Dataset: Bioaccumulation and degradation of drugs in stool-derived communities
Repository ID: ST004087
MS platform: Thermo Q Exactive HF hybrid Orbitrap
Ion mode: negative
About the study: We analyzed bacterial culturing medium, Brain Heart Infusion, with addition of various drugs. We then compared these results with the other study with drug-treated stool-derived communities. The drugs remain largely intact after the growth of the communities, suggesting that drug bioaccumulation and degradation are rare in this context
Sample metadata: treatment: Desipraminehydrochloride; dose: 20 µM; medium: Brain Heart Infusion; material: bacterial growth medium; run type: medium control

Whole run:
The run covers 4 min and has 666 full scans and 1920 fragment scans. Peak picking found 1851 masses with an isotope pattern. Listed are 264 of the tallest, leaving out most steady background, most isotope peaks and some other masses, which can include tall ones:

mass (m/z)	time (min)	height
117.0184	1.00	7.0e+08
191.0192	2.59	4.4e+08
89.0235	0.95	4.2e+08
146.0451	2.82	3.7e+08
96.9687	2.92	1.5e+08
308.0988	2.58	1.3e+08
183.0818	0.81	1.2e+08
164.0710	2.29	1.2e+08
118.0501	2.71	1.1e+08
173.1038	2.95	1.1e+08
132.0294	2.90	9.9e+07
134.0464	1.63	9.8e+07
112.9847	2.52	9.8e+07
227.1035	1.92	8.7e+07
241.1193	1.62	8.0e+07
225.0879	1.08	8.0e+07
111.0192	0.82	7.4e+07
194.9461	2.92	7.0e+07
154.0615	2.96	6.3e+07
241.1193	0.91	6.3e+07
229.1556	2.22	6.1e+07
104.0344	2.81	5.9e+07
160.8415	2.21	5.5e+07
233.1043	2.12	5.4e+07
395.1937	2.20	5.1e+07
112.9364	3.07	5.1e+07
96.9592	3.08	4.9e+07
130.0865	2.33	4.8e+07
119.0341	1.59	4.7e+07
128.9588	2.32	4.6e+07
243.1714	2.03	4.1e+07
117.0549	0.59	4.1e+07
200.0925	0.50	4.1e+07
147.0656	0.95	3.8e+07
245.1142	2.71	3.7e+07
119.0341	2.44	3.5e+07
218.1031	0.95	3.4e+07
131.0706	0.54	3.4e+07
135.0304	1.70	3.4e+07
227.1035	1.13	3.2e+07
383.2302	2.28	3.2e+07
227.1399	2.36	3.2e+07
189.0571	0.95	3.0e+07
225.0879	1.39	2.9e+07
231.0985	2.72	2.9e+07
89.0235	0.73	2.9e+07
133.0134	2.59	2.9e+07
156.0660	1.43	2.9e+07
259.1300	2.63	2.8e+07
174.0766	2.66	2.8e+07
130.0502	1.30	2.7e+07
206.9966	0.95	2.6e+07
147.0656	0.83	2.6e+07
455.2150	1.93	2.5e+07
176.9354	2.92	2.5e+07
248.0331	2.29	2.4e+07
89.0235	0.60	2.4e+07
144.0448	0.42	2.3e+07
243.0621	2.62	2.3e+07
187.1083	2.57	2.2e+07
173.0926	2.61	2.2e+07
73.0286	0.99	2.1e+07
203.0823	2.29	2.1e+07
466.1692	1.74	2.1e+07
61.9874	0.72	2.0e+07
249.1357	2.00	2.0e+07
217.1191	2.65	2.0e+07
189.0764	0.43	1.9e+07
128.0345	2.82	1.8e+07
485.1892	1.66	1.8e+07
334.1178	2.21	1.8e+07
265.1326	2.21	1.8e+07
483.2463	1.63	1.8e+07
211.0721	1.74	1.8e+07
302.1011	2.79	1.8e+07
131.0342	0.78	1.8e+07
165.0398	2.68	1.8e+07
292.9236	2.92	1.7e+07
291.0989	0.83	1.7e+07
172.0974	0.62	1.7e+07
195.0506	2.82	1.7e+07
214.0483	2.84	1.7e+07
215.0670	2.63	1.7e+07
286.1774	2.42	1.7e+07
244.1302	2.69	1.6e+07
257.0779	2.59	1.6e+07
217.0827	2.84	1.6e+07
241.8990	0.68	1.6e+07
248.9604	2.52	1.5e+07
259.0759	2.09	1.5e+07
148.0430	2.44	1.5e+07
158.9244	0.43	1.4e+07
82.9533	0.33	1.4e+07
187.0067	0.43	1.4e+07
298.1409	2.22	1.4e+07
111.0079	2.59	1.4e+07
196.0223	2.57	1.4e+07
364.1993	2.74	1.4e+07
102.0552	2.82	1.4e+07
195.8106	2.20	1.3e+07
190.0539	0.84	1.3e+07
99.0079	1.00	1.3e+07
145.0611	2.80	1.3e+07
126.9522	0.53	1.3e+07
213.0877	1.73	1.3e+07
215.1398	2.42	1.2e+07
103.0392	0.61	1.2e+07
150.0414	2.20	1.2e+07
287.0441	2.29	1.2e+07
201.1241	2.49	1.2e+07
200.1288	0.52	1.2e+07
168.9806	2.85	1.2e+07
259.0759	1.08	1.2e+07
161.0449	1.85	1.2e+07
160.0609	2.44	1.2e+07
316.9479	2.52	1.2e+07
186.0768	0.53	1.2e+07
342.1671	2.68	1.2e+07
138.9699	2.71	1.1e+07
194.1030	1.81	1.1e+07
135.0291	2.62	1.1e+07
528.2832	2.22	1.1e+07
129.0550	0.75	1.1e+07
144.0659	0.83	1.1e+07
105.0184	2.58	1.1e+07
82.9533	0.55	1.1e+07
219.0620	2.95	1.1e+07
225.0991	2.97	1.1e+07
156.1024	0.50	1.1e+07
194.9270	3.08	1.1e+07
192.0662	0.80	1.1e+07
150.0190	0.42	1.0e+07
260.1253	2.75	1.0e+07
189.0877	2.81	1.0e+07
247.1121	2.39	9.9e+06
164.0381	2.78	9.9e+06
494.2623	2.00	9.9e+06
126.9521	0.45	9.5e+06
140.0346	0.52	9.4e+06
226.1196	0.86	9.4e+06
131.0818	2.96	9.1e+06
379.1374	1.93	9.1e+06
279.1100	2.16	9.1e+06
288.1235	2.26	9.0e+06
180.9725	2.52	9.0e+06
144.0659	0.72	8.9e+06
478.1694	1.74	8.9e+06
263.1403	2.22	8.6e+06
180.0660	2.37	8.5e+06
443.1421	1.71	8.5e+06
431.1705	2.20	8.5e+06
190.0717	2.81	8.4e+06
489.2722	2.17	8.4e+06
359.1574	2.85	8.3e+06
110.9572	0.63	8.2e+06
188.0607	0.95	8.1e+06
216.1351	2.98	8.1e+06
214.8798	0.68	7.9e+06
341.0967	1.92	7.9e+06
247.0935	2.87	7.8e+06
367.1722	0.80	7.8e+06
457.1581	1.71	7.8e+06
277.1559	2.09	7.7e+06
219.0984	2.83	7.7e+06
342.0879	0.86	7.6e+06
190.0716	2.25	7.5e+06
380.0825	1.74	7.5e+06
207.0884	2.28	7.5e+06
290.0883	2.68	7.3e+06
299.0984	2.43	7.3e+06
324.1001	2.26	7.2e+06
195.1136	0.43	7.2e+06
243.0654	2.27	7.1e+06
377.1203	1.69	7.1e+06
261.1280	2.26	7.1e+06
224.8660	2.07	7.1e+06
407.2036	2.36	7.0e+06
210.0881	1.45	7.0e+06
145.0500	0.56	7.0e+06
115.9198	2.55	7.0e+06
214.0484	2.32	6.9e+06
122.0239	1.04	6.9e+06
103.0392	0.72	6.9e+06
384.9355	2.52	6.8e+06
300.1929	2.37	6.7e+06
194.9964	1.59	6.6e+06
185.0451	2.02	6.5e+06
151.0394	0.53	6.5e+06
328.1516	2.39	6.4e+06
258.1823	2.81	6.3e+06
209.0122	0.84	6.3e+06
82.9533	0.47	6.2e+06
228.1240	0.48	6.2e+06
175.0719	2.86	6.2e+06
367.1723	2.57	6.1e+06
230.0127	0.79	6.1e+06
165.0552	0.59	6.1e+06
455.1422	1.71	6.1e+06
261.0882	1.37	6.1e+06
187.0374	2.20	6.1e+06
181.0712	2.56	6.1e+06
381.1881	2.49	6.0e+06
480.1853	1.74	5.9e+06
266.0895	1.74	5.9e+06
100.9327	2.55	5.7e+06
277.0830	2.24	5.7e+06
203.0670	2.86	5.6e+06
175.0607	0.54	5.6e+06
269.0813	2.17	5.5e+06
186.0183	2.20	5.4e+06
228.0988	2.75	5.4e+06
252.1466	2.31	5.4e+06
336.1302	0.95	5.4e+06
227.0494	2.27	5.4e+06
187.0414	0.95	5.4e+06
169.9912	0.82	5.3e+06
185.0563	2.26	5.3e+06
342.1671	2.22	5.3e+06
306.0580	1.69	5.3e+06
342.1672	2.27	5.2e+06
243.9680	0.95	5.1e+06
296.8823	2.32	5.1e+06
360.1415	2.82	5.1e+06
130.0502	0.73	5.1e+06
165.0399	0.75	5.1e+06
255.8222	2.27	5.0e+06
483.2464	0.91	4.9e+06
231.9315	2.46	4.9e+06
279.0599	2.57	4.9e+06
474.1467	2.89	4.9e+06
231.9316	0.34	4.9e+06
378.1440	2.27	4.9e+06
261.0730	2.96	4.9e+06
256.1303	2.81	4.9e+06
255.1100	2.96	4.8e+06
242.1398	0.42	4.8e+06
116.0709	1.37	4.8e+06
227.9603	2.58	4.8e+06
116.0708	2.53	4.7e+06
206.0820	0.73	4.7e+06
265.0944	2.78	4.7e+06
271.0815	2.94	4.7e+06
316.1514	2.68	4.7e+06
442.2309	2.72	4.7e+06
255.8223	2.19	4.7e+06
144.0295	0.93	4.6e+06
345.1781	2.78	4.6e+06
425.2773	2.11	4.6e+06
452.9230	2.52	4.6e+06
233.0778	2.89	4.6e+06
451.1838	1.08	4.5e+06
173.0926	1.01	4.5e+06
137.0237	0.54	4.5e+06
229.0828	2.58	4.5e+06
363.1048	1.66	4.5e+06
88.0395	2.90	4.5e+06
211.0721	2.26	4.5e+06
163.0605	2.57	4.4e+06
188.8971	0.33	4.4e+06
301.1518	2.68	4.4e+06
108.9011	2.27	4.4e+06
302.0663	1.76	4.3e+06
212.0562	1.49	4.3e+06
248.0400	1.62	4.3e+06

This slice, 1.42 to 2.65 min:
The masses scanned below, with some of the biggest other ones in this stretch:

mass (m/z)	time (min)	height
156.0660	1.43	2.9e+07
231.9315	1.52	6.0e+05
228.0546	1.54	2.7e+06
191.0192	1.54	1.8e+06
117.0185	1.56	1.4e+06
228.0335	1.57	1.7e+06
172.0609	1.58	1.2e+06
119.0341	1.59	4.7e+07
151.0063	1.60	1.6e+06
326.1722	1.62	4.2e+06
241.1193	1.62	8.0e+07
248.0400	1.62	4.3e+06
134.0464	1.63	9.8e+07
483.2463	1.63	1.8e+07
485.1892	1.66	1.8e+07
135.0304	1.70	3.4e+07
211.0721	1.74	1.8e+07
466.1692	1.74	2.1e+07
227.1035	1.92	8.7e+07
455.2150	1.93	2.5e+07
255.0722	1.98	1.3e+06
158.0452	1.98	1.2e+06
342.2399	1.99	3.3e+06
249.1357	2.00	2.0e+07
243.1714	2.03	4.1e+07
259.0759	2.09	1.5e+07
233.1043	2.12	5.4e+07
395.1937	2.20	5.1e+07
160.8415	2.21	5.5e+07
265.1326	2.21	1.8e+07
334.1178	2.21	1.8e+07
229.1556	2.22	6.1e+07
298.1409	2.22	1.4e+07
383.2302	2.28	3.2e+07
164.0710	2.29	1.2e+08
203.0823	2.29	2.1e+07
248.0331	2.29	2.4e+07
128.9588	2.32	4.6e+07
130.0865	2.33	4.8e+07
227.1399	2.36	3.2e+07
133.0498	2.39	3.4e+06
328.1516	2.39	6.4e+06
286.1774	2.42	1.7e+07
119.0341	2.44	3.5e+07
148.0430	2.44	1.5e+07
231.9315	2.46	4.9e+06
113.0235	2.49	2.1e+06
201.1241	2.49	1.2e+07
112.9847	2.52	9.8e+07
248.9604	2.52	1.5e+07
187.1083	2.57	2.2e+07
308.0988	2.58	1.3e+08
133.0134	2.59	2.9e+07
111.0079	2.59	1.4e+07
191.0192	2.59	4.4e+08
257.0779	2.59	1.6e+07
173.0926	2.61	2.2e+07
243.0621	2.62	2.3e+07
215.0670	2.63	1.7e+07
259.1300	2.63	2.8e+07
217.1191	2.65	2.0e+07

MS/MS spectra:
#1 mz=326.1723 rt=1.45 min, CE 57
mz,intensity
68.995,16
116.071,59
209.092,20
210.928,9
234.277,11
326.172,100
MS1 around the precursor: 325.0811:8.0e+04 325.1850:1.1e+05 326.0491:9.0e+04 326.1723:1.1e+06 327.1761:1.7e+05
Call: Composition C15H24N3O5-; not identified further. This scan alone may not settle the call. Estimated probability 0.96.
Annotated peaks:
  326.172: precursor
  209.092: C10H13N2O3-
  116.071: C5H10NO2-

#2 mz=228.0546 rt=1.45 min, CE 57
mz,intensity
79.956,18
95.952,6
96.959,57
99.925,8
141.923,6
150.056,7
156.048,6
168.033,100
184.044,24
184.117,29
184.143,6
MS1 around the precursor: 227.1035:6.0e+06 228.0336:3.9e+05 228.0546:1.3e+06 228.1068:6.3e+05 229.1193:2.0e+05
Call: Ion C6H14NO6S-, likely [M+CH3COO]- of C4H11NO4S; structure open. Estimated probability 0.73. Likely class: Organic sulfuric acids and derivatives.
Annotated peaks:
  168.033: C4H10NO4S-
  96.959: HO4S-
Candidates for C4H11NO4S [M+CH3COO]-, with the chance of each:
  [2-(dimethylamino)ethoxy]sulfonic acid, CN(C)CCOS(=O)(=O)O 10%
  (2-amino-2-methylpropyl) hydrogen sulfate, CC(C)(N)COS(=O)(=O)O 4%
  2-(ethylamino)ethyl hydrogen sulfate, CCNCCOS(=O)(=O)O 3%
  other 83%

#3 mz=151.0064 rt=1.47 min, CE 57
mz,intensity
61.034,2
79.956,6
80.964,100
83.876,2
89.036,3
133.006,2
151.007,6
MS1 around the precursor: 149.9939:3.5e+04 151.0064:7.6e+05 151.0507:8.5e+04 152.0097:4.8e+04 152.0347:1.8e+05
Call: Ion C4H7O4S-, likely [M-H]- of C4H8O4S; structure open. Estimated probability 0.76.
Annotated peaks:
  151.007: precursor
  80.964: HO3S-
Candidates for C4H8O4S [M-H]-, with the chance of each:
  3-oxobutane-1-sulfonic acid, CC(=O)CCS(=O)(=O)O 9%
  2-methylprop-2-enyl hydrogen sulfate, C=C(C)COS(=O)(=O)O (in silico) 5%
  other 86%

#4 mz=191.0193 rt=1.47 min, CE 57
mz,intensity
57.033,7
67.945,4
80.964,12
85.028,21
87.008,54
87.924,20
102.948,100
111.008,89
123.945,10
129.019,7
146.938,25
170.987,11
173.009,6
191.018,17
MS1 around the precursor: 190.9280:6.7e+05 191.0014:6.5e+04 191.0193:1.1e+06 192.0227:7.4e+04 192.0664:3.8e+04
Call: [M-H]- of C6H8O7, probably Citric acid, O=C(O)CC(O)(CC(=O)O)C(=O)O.

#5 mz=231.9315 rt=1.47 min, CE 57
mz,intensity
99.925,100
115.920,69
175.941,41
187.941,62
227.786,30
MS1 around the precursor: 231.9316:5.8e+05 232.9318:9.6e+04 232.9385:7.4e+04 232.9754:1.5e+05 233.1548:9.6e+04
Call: Reads as inorganic or metal-containing ion. Estimated probability 0.65.

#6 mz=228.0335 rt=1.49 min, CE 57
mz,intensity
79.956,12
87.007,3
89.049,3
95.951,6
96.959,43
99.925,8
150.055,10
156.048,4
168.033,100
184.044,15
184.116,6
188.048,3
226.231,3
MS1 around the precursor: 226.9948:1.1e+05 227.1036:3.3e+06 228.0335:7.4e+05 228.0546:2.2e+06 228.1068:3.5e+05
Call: Composition C9H10NO4S-; not identified further. This scan alone may not settle the call. The spectrum may be mixed.

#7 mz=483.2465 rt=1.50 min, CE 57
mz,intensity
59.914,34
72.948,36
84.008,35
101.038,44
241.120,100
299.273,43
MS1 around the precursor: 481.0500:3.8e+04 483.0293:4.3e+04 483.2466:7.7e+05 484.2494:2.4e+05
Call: Tentative composition C22H35N4O8-. This scan alone may not settle the call. Estimated probability 0.86.
Annotated peaks:
  101.038: C8H5-
  84.008: C3H2NO2-

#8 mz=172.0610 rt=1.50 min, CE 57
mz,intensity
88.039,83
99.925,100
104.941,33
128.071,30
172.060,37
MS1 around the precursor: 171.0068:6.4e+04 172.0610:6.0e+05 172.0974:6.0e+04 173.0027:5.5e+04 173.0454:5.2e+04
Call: Ion C7H10NO4-, likely [M-H]- of C7H11NO4; structure open.

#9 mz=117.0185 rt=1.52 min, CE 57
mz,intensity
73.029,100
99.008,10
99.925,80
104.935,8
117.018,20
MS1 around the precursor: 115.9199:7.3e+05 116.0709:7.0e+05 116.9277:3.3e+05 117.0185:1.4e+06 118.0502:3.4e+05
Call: [M-H]- of C4H6O4, probably Succinic acid, O=C(O)CCC(=O)O. Estimated probability 0.75.
Annotated peaks:
  117.018: precursor
  99.008: C4H3O3-
  73.029: C3H5O2-
Candidates for C4H6O4 [M-H]-, with the chance of each:
  Succinic acid, O=C(O)CCC(=O)O 75%
  other 25%

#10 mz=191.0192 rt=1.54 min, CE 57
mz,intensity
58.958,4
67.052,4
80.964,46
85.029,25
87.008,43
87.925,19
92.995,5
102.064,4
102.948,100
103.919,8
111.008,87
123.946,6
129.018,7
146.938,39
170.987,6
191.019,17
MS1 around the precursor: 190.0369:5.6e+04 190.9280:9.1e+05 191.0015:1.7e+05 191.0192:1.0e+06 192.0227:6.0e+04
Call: [M-H]- of C6H8O7, probably Citric acid, O=C(O)CC(O)(CC(=O)O)C(=O)O. Much of the strong signal is not assigned to this ion. The spectrum may be mixed.

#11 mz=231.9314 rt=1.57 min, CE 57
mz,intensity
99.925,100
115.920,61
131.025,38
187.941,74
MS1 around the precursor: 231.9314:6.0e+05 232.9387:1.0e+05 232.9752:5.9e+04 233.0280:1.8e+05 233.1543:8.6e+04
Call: Reads as inorganic or metal-containing ion. Estimated probability 0.65.

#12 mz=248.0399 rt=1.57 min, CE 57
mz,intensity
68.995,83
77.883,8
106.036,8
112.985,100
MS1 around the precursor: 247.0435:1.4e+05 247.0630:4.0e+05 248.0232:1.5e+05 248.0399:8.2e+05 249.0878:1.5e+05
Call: [M+CF3COO]- of C5H5N5, probably Adenine, Nc1nc[nH]c2ncnc1-2. Another ion of the same compound would help confirm this. Estimated probability 0.88.
Annotated peaks:
  112.985: C2F3O2-
  68.995: CF3-

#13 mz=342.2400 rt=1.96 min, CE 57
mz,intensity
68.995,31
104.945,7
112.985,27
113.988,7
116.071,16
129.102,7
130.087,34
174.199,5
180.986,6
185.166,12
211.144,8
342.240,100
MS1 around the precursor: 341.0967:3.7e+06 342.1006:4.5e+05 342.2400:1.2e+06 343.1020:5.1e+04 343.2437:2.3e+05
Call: Composition C17H32N3O4-; not identified further.

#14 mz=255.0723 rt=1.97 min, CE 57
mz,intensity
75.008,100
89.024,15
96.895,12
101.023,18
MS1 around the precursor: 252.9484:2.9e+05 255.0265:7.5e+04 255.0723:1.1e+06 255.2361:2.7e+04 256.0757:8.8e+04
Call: Tentative composition C8H15O9-. Estimated probability 0.81.
Annotated peaks:
  101.023: C4H5O3-
  89.024: C3H5O3-
  75.008: C2H3O3-

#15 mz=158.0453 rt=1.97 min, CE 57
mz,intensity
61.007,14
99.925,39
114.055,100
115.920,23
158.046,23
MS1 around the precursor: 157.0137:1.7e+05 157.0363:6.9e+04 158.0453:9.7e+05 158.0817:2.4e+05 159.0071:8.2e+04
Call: Tentative composition C6H8NO4-. May be an in-source fragment. Estimated probability 0.80.
Annotated peaks:
  158.046: precursor
  114.055: C5H8NO2-

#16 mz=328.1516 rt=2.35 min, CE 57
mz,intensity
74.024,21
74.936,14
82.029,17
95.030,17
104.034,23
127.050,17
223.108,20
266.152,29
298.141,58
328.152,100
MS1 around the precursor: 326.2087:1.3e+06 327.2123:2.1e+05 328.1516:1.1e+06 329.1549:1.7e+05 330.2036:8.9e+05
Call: Ion C14H22N3O6-, likely [M-H]- of C14H23N3O6; structure open. Estimated probability 0.73.
Annotated peaks:
  328.152: precursor
  298.141: C13H20N3O5-
  266.152: C13H20N3O3-
  223.108: C11H15N2O3-
  127.050: C5H7N2O2-
  104.034: C3H6NO3-
  82.029: C4H4NO-
  74.024: C2H4NO2-

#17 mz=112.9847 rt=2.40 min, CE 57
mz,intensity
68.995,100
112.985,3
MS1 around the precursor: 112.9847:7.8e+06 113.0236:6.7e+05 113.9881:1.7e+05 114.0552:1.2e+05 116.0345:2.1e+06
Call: Tentatively Trifluoroacetic acid, O=C(O)C(F)(F)F (C2HF3O2, [M-H]-). Estimated probability 0.61.
Annotated peaks:
  112.985: precursor
  68.995: CF3-
Candidates for C2HF3O2 [M-H]-, with the chance of each:
  Trifluoroacetic acid, O=C(O)C(F)(F)F 61%
  other 39%

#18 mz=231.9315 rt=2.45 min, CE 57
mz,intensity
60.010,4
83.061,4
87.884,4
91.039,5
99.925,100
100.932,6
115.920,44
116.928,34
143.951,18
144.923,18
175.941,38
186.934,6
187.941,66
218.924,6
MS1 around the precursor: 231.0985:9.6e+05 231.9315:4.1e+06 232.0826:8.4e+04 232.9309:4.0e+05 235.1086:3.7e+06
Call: Reads as inorganic or metal-containing ion. Estimated probability 0.80.

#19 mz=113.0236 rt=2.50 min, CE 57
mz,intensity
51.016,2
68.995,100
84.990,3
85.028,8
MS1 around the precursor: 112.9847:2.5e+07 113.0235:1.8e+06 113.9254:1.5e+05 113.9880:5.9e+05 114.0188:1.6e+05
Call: Ion C5H5O3-, likely [M-H]- of C5H6O3; structure open. Much of the strong signal is not assigned to this ion. The spectrum may be mixed.

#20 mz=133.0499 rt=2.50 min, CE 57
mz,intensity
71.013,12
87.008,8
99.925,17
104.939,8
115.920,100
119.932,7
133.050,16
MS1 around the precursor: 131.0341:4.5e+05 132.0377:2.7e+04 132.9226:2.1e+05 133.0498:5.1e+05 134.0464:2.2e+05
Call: Tentative composition C5H9O4-. Much of the strong signal is not assigned to this ion.

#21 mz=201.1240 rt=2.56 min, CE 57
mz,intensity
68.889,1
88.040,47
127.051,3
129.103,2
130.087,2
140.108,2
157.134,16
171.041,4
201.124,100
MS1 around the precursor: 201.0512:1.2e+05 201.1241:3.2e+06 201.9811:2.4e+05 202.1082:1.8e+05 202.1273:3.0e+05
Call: [M-H]- of C9H18N2O3; probably Ala-Leu, CC(C)CC(NC(=O)C(C)N)C(=O)O or a near isomer. Estimated probability 0.76. Likely class: Carboxylic acids and derivatives.
Annotated peaks:
  201.124: precursor
  157.134: C8H17N2O-
  140.108: C8H14NO-
  127.051: C5H7N2O2-
  88.040: C3H6NO2-

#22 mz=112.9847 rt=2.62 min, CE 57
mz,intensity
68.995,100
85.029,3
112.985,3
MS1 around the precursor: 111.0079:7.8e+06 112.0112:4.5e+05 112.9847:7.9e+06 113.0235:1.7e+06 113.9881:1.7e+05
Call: [M-H]- of C2HF3O2, probably Trifluoroacetic acid, O=C(O)C(F)(F)F. Estimated probability 0.75.
Annotated peaks:
  112.985: precursor
  68.995: CF3-
Candidates for C2HF3O2 [M-H]-, with the chance of each:
  Trifluoroacetic acid, O=C(O)C(F)(F)F 75%
  other 25%

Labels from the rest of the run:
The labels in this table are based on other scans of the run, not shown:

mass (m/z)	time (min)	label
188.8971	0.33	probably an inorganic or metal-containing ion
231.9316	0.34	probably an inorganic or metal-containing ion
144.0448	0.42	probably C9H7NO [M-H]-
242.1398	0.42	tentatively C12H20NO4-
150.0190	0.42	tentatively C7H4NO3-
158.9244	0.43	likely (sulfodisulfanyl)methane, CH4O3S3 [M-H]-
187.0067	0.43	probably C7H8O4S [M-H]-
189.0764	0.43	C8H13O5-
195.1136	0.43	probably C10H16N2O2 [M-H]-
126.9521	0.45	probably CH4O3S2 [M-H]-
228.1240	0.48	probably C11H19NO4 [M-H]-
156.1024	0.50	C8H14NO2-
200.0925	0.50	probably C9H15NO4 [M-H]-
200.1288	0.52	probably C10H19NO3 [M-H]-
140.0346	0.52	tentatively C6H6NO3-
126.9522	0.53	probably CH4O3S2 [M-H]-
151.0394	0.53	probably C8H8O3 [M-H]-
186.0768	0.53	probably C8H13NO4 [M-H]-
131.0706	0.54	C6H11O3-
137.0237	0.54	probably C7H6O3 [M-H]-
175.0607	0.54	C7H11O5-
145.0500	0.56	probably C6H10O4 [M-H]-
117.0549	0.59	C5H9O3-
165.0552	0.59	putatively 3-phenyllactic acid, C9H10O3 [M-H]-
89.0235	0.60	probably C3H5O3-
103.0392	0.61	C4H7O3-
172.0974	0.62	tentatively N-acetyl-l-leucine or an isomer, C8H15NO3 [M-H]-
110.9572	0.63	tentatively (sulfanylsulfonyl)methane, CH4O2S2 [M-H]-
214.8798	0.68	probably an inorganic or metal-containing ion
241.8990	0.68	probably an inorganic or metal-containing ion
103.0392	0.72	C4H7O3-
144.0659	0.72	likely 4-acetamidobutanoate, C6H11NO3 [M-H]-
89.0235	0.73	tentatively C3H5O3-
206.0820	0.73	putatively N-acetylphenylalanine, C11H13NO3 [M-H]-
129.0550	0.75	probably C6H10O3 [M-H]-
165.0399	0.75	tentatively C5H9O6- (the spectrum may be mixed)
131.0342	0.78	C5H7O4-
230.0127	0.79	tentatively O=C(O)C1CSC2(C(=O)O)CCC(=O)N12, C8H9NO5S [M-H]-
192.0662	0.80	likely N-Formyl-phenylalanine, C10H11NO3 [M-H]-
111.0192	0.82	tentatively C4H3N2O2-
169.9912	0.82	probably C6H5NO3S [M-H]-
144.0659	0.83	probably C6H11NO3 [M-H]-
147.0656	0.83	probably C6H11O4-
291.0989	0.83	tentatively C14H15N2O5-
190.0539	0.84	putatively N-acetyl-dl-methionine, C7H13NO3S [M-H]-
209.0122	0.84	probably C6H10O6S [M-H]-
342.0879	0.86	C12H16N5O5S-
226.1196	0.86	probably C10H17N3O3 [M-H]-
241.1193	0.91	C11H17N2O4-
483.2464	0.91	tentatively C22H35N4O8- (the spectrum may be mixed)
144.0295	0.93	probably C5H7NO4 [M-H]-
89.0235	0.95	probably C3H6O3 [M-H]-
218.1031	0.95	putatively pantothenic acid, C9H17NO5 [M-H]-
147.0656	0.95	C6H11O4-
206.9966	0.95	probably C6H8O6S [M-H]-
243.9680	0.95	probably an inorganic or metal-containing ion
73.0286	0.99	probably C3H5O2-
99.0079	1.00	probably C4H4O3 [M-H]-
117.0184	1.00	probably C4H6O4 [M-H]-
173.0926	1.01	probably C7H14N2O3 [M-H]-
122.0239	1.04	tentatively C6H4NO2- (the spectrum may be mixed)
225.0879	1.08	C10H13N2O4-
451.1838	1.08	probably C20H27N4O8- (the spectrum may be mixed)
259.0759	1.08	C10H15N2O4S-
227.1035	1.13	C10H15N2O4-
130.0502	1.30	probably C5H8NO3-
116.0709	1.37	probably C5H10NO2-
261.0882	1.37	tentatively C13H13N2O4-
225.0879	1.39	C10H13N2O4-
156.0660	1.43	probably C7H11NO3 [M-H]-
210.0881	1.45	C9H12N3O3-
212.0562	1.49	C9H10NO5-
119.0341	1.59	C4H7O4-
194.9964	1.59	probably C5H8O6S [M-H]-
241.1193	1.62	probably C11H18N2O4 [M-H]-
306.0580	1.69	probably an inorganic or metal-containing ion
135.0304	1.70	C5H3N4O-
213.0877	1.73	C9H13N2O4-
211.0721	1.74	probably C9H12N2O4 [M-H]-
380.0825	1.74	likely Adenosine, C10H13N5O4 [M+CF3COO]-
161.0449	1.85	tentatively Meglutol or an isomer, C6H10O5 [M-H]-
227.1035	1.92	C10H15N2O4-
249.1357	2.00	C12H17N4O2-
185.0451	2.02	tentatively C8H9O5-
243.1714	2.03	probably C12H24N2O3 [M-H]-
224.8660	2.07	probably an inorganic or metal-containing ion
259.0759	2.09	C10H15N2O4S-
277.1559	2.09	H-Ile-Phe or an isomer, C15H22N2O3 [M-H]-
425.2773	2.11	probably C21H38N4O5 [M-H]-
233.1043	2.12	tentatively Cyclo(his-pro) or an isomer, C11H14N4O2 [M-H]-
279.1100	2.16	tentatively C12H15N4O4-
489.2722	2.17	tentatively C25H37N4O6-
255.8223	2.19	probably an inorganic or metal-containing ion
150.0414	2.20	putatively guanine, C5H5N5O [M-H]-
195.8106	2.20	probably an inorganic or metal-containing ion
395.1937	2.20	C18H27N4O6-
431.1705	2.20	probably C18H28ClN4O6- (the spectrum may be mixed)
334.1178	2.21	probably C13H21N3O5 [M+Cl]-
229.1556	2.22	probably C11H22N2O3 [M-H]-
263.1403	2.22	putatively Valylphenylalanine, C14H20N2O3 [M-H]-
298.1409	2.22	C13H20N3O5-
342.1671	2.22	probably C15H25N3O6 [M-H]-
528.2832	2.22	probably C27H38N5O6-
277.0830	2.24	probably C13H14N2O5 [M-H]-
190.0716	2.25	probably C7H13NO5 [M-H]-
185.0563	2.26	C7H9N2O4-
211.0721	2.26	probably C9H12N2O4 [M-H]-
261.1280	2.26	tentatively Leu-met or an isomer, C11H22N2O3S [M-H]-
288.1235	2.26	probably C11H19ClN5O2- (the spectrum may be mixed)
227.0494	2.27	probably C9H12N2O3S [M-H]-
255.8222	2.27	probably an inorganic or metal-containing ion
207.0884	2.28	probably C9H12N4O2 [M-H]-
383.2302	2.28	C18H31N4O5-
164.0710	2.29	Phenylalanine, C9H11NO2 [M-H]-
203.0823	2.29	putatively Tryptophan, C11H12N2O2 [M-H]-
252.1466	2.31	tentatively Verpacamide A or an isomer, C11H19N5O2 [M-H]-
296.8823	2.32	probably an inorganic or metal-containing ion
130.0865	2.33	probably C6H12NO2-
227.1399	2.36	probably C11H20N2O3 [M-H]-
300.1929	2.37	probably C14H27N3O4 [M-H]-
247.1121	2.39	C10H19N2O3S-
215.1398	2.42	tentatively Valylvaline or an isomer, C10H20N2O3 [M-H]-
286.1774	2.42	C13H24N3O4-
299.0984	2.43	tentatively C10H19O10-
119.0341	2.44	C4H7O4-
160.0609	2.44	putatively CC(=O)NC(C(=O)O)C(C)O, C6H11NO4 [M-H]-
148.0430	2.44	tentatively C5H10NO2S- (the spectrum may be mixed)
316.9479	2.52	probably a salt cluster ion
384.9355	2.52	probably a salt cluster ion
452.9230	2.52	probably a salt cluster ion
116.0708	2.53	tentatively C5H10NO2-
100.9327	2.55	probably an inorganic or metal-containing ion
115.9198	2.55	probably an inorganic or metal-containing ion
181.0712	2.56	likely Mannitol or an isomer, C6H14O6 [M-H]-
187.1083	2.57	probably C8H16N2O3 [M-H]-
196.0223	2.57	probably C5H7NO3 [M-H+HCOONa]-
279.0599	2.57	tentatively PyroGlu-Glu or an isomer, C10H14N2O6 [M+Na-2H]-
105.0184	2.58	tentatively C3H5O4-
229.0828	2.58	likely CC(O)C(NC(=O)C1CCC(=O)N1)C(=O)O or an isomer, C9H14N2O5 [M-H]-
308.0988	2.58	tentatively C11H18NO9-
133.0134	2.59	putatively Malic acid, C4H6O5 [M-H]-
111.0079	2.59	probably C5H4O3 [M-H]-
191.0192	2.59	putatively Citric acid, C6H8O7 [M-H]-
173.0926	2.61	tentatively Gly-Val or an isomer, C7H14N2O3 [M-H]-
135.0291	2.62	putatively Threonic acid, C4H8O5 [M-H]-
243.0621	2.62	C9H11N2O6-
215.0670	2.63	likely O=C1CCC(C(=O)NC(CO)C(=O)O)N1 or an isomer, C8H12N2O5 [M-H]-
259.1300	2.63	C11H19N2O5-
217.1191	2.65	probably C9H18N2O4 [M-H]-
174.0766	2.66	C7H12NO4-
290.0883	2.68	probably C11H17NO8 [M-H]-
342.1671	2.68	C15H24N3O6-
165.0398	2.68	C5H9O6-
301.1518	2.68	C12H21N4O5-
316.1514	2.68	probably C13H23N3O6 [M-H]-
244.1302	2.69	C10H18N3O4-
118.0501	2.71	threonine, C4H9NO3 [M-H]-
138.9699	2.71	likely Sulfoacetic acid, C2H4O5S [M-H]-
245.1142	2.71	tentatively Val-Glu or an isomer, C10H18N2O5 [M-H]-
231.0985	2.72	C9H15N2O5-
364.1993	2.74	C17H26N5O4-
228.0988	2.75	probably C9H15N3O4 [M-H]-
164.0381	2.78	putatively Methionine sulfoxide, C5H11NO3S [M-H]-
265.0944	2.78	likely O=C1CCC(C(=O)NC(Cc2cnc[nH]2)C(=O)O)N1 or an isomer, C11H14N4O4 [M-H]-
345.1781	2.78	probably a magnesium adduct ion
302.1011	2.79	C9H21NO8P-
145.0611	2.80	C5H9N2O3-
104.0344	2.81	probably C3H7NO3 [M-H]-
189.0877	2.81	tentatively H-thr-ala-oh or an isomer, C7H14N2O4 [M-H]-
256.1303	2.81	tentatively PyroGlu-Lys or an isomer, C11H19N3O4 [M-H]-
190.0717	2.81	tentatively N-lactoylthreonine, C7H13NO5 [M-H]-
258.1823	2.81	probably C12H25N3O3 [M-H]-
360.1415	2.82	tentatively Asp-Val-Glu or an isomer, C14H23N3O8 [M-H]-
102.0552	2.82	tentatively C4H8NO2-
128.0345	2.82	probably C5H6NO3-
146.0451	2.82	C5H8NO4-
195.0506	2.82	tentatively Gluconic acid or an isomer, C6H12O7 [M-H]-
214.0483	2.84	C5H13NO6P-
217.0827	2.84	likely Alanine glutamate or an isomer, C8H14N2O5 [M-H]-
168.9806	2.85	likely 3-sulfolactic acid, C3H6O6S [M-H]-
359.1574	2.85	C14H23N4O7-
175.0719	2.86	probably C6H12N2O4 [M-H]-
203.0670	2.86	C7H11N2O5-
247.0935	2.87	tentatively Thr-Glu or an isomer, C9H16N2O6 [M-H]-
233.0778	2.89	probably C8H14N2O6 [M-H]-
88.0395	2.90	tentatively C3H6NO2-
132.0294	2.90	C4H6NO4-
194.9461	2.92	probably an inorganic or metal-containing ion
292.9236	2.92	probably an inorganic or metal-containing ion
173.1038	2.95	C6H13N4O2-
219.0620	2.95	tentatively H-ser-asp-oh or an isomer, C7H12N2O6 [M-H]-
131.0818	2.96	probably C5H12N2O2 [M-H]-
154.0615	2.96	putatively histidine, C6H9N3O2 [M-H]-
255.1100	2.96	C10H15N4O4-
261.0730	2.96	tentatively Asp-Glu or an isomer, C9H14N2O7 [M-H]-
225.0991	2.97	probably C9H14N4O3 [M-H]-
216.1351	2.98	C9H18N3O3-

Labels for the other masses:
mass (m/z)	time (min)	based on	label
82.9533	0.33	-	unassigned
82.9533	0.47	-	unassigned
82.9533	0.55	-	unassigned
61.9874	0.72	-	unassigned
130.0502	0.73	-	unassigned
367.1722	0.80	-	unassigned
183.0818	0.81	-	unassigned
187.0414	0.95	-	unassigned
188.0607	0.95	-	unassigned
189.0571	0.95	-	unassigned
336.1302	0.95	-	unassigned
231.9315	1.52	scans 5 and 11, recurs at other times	probably an inorganic or metal-containing ion (perhaps background, or a peak's tail)
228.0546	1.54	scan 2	probably C4H11NO4S [M+CH3COO]-
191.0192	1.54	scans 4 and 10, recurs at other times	likely Citric acid, C6H8O7 [M-H]- (perhaps background, or a peak's tail)
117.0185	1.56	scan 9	likely Succinic acid, C4H6O4 [M-H]-
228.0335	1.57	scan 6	probably C9H10NO4S- (the spectrum may be mixed)
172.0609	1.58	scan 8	probably C7H11NO4 [M-H]-
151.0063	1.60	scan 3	probably C4H8O4S [M-H]-
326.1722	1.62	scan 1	probably C15H24N3O5-
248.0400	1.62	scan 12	likely Adenine, C5H5N5 [M+CF3COO]-
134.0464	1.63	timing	probably [M-H]- of the molecule that gives 248.0400 (likely Adenine)
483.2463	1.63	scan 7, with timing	probably [2M-H]- of the molecule that gives 241.1193 (C11H18N2O4)
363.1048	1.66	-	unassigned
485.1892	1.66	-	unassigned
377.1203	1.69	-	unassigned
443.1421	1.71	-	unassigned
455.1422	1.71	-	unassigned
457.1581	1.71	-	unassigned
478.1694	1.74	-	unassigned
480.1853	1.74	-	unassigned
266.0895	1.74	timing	probably [M-H]- of the molecule that gives 380.0825 (likely Adenosine)
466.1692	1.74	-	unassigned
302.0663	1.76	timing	probably [M+Cl]- of the molecule that gives 380.0825 (likely Adenosine)
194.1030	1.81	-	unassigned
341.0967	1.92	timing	probably [M+CF3COO]- of the molecule that gives 227.1035 (C10H16N2O4)
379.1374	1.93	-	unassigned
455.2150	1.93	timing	probably [2M-H]- of the molecule that gives 227.1035 (C10H16N2O4)
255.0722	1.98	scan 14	tentatively C8H15O9-
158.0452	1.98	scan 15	tentatively C6H8NO4-
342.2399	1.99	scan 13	probably C17H32N3O4-
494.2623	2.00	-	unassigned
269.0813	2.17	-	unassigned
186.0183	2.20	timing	probably [M+Cl]- of the molecule that gives 150.0414 (putatively guanine)
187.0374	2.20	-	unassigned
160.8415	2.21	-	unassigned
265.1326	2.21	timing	probably [M+Cl]- of the molecule that gives 229.1556 (C11H22N2O3)
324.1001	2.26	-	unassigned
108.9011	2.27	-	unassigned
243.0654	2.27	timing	probably [M+Cl]- of the molecule that gives 207.0884 (C9H12N4O2)
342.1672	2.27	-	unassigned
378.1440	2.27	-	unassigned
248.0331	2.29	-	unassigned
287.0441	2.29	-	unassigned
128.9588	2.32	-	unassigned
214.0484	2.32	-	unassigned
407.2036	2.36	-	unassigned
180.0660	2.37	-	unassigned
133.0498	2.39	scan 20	tentatively C5H9O4- (the spectrum may be mixed)
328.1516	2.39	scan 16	probably C14H23N3O6 [M-H]-
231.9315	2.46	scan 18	probably an inorganic or metal-containing ion
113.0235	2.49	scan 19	probably C5H6O3 [M-H]- (the spectrum may be mixed)
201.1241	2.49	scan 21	likely Ala-Leu or an isomer, C9H18N2O3 [M-H]-
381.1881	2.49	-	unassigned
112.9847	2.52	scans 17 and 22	likely Trifluoroacetic acid, C2HF3O2 [M-H]-, usually a lab contaminant
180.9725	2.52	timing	probably [M-H+HCOONa]- of the molecule that gives 112.9847 (likely Trifluoroacetic acid), usually a lab contaminant
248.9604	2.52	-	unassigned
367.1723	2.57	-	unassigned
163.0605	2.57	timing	probably [M-H-H2O]- of the molecule that gives 181.0712 (likely Mannitol or an isomer)
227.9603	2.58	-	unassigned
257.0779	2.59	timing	probably [M-H]- of the molecule that gives 279.0599 (tentatively PyroGlu-Glu or an isomer)
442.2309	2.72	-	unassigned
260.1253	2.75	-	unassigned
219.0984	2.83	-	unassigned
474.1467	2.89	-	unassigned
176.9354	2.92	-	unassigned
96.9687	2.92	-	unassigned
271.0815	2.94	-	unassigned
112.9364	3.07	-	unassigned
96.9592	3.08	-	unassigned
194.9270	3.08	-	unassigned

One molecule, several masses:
- At 1.62 min, 2 masses probably come from one molecule, likely Adenine (C5H5N5): 248.0400 [M+CF3COO]- and 134.0464 [M-H]-.
- At 1.62 min, 2 masses probably come from one molecule, C11H18N2O4: 241.1193 [M-H]- and 483.2463 [2M-H]-.
- At 1.74 min, 3 masses probably come from one molecule, likely Adenosine (C10H13N5O4): 380.0825 [M+CF3COO]-, 266.0895 [M-H]- and 302.0663 [M+Cl]-.
- At 1.92 min, 3 masses probably come from one molecule, C10H16N2O4: 227.1035 [M-H]-, 341.0967 [M+CF3COO]- and 455.2150 [2M-H]-.
- At 2.20 min, 2 masses probably come from one molecule, putatively guanine (C5H5N5O): 150.0414 [M-H]- and 186.0183 [M+Cl]-.
- At 2.22 min, 2 masses probably come from one molecule, C11H22N2O3: 229.1556 [M-H]- and 265.1326 [M+Cl]-.
- At 2.28 min, 2 masses probably come from one molecule, C9H12N4O2: 207.0884 [M-H]- and 243.0654 [M+Cl]-.
- At 2.52 min, 2 masses probably come from one molecule, likely Trifluoroacetic acid (C2HF3O2), usually a lab contaminant: 112.9847 [M-H]- and 180.9725 [M-H+HCOONa]-.
- At 2.56 min, 2 masses probably come from one molecule, likely Mannitol or an isomer (C6H14O6): 181.0712 [M-H]- and 163.0605 [M-H-H2O]-.
- At 2.57 min, 2 masses probably come from one molecule, tentatively PyroGlu-Glu or an isomer (C10H14N2O6): 279.0599 [M+Na-2H]- and 257.0779 [M-H]-.